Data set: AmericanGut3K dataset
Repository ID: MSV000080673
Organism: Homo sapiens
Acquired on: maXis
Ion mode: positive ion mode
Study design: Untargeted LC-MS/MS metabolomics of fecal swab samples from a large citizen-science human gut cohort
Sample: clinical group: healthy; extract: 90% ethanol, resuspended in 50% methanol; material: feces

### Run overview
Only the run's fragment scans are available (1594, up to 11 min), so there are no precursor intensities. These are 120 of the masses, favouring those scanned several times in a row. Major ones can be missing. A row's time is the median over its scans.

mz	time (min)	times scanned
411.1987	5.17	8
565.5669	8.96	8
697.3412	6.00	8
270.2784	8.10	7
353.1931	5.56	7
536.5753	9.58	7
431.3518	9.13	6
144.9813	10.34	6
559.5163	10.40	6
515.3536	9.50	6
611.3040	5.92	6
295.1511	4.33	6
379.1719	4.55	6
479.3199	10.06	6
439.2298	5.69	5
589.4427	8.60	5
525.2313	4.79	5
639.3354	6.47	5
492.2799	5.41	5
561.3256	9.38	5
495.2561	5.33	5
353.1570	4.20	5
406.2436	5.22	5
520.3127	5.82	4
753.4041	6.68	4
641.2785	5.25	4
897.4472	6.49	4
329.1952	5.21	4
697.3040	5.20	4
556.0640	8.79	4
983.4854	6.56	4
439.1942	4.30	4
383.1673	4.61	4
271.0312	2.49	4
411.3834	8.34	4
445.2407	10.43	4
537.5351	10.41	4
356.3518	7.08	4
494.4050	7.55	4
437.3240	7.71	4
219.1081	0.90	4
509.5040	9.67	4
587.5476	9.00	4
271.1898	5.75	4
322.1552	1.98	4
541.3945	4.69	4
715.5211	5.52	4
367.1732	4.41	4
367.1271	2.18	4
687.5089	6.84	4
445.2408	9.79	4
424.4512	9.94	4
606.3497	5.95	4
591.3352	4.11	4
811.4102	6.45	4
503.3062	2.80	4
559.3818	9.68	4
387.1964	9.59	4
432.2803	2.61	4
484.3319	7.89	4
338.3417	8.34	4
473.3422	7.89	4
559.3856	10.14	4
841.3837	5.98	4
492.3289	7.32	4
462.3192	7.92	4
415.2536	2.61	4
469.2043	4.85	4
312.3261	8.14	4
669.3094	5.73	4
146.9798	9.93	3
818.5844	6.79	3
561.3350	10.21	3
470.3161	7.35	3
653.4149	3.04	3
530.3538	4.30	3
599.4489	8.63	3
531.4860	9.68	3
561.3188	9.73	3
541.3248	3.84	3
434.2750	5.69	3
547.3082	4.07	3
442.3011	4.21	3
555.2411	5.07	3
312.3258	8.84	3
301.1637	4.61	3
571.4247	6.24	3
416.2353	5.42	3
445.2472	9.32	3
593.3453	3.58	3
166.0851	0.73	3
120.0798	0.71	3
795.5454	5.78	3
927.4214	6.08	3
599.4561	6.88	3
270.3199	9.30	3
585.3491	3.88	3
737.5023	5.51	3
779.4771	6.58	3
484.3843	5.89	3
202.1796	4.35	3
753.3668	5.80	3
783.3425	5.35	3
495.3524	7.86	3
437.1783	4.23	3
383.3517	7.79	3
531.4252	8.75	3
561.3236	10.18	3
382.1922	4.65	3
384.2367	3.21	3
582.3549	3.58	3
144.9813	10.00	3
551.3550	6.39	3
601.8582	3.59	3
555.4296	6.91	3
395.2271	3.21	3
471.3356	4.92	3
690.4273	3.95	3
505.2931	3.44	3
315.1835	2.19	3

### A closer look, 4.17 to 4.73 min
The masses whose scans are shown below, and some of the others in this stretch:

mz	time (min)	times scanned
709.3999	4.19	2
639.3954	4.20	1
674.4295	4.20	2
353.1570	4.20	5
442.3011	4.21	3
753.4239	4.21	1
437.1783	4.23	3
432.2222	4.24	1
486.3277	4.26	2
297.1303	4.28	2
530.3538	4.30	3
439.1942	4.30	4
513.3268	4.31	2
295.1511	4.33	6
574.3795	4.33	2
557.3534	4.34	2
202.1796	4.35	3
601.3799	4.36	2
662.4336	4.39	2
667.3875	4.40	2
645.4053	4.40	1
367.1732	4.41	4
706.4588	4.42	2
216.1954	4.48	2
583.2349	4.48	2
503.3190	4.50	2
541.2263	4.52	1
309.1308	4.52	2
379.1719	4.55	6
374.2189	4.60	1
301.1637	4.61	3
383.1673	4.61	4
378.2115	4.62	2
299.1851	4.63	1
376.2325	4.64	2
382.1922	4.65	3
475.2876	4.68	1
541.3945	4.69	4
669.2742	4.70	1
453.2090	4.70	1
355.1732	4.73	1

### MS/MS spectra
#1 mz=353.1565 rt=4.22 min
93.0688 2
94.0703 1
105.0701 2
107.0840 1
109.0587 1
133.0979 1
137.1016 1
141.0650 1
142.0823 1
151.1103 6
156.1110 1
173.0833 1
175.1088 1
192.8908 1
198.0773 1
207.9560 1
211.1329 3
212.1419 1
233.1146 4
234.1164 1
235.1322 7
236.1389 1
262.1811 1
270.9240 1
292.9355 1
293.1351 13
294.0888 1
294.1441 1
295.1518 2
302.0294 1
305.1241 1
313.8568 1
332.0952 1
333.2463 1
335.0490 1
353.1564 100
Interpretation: C16H26NaO7+; most likely C16H26O7 as [M+Na]+. No structure assigned.
Peaks:
- 93.0688 C7H9+
- 105.0701 C8H9+
- 175.1088 C10H16NaO+
- 211.1329 C12H19O3+
- 233.1146 C12H18NaO3+
- 235.1322 C14H19O3+
- 293.1351 C14H22NaO5+
- 353.1564 precursor

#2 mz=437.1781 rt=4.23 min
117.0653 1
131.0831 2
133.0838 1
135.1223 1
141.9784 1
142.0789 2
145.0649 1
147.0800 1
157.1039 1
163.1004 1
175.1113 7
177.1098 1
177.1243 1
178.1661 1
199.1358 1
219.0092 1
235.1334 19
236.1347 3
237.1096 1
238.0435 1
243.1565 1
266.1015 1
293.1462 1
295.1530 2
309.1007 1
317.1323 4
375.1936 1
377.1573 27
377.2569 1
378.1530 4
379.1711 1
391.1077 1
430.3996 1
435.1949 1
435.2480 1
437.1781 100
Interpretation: C20H30NaO9+; most likely C20H30O9 as [M+Na]+. No structure assigned.
Peaks:
- 175.1113 C12H15O+
- 235.1334 C14H19O3+
- 237.1096 C11H18NaO4+
- 295.1530 C16H23O5+
- 377.1573 C18H26NaO7+
- 437.1781 precursor
Chance of each structure for C20H30O9 [M+Na]+:
- C=C(CCOC(C)=O)CC1CC(OC(C)=O)C(OC(C)=O)C(CCOC(C)=O)O1: 0.11
- CC(=O)OC(C)CC(CC(CC1CC2CC(CC(=O)O2)O1)OC(C)=O)OC(C)=O (in silico): 0.09
- CC(=O)OC(C)CC(CC(CC1CC(OC(C)=O)C=CO1)OC(C)=O)OC(C)=O (in silico): 0.05
- C=CC(CC(COC(C)=O)OC(C)=O)OC(C=C)CC(COC(C)=O)OC(C)=O: 0.04
- other: 0.71

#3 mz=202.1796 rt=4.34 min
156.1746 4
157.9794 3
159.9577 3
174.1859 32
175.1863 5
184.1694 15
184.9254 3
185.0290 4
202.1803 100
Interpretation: C11H24NO2+; most likely C11H23NO2 as [M+H]+. No structure assigned.
Peaks:
- 156.1746 C10H22N+
- 174.1859 C10H24NO+
- 184.1694 C11H22NO+
- 202.1803 precursor
Chance of each structure for C11H23NO2 [M+H]+:
- CCCCCCCCN(C=O)CCO (in silico): 0.18
- other: 0.82

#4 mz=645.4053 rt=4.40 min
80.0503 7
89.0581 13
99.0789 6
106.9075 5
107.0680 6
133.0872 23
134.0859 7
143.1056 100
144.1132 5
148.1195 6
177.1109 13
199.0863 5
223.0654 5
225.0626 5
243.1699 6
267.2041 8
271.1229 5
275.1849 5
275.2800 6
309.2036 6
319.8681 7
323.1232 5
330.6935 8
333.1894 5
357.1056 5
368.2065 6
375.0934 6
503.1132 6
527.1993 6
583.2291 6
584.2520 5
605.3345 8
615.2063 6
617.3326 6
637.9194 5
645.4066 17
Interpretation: The ion is C30H61O14+.
Peaks:
- 143.1056 C8H15O2+
- 275.1849 C14H27O5+
- 309.2036 C18H29O4+
- 333.1894 C16H29O7+
- 645.4066 precursor

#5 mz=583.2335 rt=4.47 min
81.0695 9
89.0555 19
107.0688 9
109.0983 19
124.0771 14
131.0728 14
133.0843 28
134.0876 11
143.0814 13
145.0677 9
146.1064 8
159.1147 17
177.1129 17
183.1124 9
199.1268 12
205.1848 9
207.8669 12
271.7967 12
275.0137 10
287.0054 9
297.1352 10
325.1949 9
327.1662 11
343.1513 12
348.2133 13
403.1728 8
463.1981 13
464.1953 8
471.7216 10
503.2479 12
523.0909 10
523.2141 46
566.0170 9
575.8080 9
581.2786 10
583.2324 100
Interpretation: Mass differences fit C2H4O2 to 523.2141. By mass alone: 81.0695 C6H9+.

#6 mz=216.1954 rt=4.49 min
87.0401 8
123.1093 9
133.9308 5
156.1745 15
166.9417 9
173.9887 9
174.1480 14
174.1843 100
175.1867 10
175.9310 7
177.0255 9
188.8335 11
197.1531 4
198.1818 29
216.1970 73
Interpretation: Mass differences fit C2H2O to 174.1843, C3H6 to 174.1480, C2H4O2 to 156.1745. Formula candidates: C12H26NO2+ 0.79. Assuming C12H26NO2+: peaks explained: 174.1843 C10H24NO+, 174.1480 C9H20NO2+, 156.1745 C10H22N+.

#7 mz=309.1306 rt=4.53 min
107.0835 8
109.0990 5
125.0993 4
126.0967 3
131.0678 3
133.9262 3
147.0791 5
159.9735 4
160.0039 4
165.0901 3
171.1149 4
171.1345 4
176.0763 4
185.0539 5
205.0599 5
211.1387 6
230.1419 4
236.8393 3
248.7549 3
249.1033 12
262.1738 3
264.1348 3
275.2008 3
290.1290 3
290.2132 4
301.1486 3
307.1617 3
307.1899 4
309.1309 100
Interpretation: Best ion formula, uncertain: C14H22NaO6+.

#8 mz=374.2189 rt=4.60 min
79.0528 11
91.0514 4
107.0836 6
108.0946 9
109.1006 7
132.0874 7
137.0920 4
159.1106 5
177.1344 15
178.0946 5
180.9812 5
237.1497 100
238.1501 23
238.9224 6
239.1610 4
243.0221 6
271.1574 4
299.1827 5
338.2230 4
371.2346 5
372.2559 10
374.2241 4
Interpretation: Best ion formula, uncertain: C18H32NO7+. This scan alone may not settle the call.
Peaks:
- 109.1006 C8H13+
- 237.1497 C17H19N+•
- 299.1827 C16H27O5+

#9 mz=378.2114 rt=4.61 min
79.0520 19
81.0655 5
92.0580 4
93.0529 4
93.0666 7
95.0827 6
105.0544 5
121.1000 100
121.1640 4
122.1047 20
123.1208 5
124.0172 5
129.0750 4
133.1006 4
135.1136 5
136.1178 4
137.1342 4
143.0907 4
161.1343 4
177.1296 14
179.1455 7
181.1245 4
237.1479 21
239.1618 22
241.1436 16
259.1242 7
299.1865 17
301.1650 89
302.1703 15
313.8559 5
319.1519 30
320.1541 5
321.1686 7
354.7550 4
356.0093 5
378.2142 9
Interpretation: Best ion formula, uncertain: C17H32NO8+. This scan alone may not settle the call.
Peaks:
- 105.0544 C4H9O3+
- 121.1000 C9H13+
- 133.1006 C10H13+
- 237.1479 C14H21O3+
- 241.1436 C13H21O4+
- 299.1865 C16H27O5+
- 301.1650 C15H25O6+
- 378.2142 precursor

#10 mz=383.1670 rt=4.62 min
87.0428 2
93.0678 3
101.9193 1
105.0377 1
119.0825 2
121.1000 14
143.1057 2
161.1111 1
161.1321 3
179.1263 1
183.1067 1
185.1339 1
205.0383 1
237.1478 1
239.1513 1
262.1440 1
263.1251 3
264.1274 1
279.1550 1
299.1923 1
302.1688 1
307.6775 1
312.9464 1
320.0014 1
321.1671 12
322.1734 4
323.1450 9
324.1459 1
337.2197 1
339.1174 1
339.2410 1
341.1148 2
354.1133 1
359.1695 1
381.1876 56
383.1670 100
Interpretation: C17H28NaO8+; most likely C17H28O8 as [M+Na]+. No structure assigned.

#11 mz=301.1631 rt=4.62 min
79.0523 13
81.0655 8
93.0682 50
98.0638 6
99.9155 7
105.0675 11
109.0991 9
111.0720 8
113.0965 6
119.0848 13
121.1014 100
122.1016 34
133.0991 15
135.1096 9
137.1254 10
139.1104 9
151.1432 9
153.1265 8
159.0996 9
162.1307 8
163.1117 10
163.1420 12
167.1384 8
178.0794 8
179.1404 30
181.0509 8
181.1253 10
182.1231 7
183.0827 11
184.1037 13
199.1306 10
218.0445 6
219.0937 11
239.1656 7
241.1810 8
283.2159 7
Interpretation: The ion is C15H25O6+. This scan alone may not settle the call. Some main peaks are unassigned, so the spectrum may be mixed.

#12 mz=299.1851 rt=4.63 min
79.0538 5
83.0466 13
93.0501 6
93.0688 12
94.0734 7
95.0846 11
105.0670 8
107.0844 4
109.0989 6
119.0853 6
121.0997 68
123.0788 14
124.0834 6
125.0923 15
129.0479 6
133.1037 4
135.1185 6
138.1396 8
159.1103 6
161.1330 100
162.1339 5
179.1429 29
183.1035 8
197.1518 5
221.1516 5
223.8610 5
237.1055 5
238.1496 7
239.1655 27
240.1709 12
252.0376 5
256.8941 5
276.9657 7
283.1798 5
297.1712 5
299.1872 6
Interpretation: The ion is C16H27O5+. This scan alone may not settle the call.
Peaks:
- 79.0538 C6H7+
- 93.0688 C7H9+
- 95.0846 C7H11+
- 107.0844 C8H11+
- 119.0853 C9H11+
- 161.1330 C12H17+
- 179.1429 C12H19O+
- 299.1872 precursor
Chance of each structure for C16H26O5 [M+H]+:
- CC(=O)OCCCC(=O)C1(C)CC(OC(C)=O)CC1(C)C: 0.16
- COC1OC(OC(C)=O)C23OCCC2C(C)CCC3C1C: 0.15
- CC(=O)OCCCC12OC1(C)CC(OC(C)=O)CC2(C)C: 0.06
- other: 0.63

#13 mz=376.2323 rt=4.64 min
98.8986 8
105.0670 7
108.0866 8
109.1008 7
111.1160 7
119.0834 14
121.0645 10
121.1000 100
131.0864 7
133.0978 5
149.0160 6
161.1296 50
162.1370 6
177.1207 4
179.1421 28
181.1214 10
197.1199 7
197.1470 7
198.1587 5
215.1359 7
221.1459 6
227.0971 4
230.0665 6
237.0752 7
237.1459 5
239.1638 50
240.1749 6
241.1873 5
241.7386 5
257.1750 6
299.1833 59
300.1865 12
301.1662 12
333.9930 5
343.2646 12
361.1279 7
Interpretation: C18H34NO7+; most likely C18H30O7 as [M+NH4]+. No structure assigned.
Peaks:
- 109.1008 C8H13+
- 111.1160 C8H15+
- 121.0645 C8H9O+
- 121.1000 C9H13+
- 179.1421 C12H19O+
- 181.1214 C11H17O2+
- 239.1638 C14H23O3+
- 240.1749 C17H22N+
- 257.1750 C14H25O4+
- 299.1833 C16H27O5+

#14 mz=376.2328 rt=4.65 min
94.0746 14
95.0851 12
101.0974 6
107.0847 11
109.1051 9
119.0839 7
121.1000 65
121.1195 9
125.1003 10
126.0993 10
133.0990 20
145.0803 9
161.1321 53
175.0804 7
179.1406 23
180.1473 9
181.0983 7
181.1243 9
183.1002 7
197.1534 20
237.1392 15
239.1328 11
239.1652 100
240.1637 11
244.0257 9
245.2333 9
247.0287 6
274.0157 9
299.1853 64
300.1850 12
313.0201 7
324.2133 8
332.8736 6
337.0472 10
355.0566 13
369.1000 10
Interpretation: C18H34NO7+; most likely C18H30O7 as [M+NH4]+. No structure assigned. This scan alone may not settle the call.
Peaks:
- 95.0851 C7H11+
- 107.0847 C8H11+
- 121.1000 C9H13+
- 161.1321 C12H17+
- 183.1002 C10H15O3+
- 197.1534 C12H21O2+
- 239.1652 C14H23O3+
- 299.1853 C16H27O5+

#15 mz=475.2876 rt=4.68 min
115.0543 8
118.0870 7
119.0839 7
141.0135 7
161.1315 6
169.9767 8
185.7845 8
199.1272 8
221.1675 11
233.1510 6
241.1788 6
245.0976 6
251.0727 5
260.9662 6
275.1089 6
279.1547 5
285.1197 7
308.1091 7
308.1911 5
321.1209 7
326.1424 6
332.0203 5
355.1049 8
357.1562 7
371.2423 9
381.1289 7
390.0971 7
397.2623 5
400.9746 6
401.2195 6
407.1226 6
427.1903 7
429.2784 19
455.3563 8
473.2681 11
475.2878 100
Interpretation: Best ion formula, uncertain: C28H43O4S+. This scan alone may not settle the call.

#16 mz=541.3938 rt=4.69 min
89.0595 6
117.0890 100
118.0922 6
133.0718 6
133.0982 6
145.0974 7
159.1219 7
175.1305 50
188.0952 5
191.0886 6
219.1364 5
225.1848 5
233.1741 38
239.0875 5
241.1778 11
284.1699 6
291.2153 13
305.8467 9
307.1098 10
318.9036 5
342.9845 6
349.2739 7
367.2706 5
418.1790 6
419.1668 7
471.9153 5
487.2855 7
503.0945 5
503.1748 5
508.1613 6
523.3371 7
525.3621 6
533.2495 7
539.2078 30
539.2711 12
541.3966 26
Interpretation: The ion is C27H57O10+. Some main peaks are unassigned, so the spectrum may be mixed.

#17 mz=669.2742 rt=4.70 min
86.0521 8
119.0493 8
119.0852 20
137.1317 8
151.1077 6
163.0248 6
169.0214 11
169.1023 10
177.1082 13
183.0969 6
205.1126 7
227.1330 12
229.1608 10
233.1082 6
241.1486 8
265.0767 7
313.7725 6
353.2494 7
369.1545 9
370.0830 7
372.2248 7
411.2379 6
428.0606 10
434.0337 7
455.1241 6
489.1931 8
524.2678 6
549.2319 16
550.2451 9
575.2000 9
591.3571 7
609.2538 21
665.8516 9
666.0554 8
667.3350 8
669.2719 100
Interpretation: Level 4: C36H39F3N2O7 | [M+H]+.
Peaks:
- 119.0852 C9H11+
- 137.1317 C10H17+
- 151.1077 C5H15N2O3+
- 205.1126 C12H14FN2+
- 229.1608 C13H22FO2+
- 411.2379 C22H35O7+
- 428.0606 C21H11F3N2O5+•
- 434.0337 C19H9F3N2O7+•
- 455.1241 C23H20FN2O7+
- 609.2538 C34H36F3N2O5+
- 669.2719 precursor

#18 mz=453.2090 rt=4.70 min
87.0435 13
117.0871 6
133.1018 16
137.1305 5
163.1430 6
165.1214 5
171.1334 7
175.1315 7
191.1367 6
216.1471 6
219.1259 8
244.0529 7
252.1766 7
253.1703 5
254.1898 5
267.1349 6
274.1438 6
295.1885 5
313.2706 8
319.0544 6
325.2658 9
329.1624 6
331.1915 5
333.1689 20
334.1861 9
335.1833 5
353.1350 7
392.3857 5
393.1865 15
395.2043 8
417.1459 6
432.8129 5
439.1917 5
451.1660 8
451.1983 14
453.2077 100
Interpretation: Best ion formula, uncertain: C21H34NaO9+. This scan alone may not settle the call.

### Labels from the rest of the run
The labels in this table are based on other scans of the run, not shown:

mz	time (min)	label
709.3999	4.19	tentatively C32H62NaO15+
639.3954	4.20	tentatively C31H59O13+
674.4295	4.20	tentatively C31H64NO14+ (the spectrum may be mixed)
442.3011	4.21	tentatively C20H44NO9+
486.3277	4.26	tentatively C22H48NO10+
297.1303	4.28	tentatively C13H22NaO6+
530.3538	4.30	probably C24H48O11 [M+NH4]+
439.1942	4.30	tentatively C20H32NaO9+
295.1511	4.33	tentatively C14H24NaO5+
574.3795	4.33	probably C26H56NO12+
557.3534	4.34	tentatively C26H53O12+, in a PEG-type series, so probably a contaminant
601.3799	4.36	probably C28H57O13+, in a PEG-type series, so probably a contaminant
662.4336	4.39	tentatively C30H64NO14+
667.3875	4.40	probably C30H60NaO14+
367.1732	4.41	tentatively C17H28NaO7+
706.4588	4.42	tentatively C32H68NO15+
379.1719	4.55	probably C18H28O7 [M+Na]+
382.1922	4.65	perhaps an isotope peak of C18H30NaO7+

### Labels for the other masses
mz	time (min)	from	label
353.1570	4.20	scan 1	probably C16H26O7 [M+Na]+
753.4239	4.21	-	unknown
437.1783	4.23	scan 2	probably C20H30O9 [M+Na]+
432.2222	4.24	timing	probably [M+NH4]+ of the molecule that gives 437.1783 (C20H30O9)
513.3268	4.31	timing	probably [M+H]+ of the molecule that gives 530.3538 (C24H48O11)
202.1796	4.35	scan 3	probably C11H23NO2 [M+H]+
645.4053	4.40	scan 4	C30H61O14+, in a PEG-type series, so probably a contaminant
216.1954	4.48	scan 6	unknown
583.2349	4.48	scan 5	unknown
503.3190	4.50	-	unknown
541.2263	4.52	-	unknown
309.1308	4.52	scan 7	tentatively C14H22NaO6+
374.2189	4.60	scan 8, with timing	probably [M+NH4]+ of the molecule that gives 379.1719 (C18H28O7)
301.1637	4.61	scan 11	probably C15H25O6+ (the spectrum may be mixed)
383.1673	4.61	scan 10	probably C17H28O8 [M+Na]+
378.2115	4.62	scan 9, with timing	probably [M+NH4]+ of the molecule that gives 383.1673 (C17H28O8)
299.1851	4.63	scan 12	probably C16H27O5+
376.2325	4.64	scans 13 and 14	probably C18H30O7 [M+NH4]+
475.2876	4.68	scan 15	tentatively C28H43O4S+
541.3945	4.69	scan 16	probably C27H57O10+ (the spectrum may be mixed)
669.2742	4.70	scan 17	probably C36H39F3N2O7 [M+H]+
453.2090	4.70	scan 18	tentatively C21H34NaO9+
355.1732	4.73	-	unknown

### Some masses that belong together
- At 4.23 min, 2 masses probably come from one molecule, C20H30O9: 437.1783 [M+Na]+ and 432.2222 [M+NH4]+.
- At 4.30 min, 2 masses probably come from one molecule, C24H48O11: 530.3538 [M+NH4]+ and 513.3268 [M+H]+.
- At 4.55 min, 2 masses probably come from one molecule, C18H28O7: 379.1719 [M+Na]+ and 374.2189 [M+NH4]+.
- At 4.61 min, 2 masses probably come from one molecule, C17H28O8: 383.1673 [M+Na]+ and 378.2115 [M+NH4]+.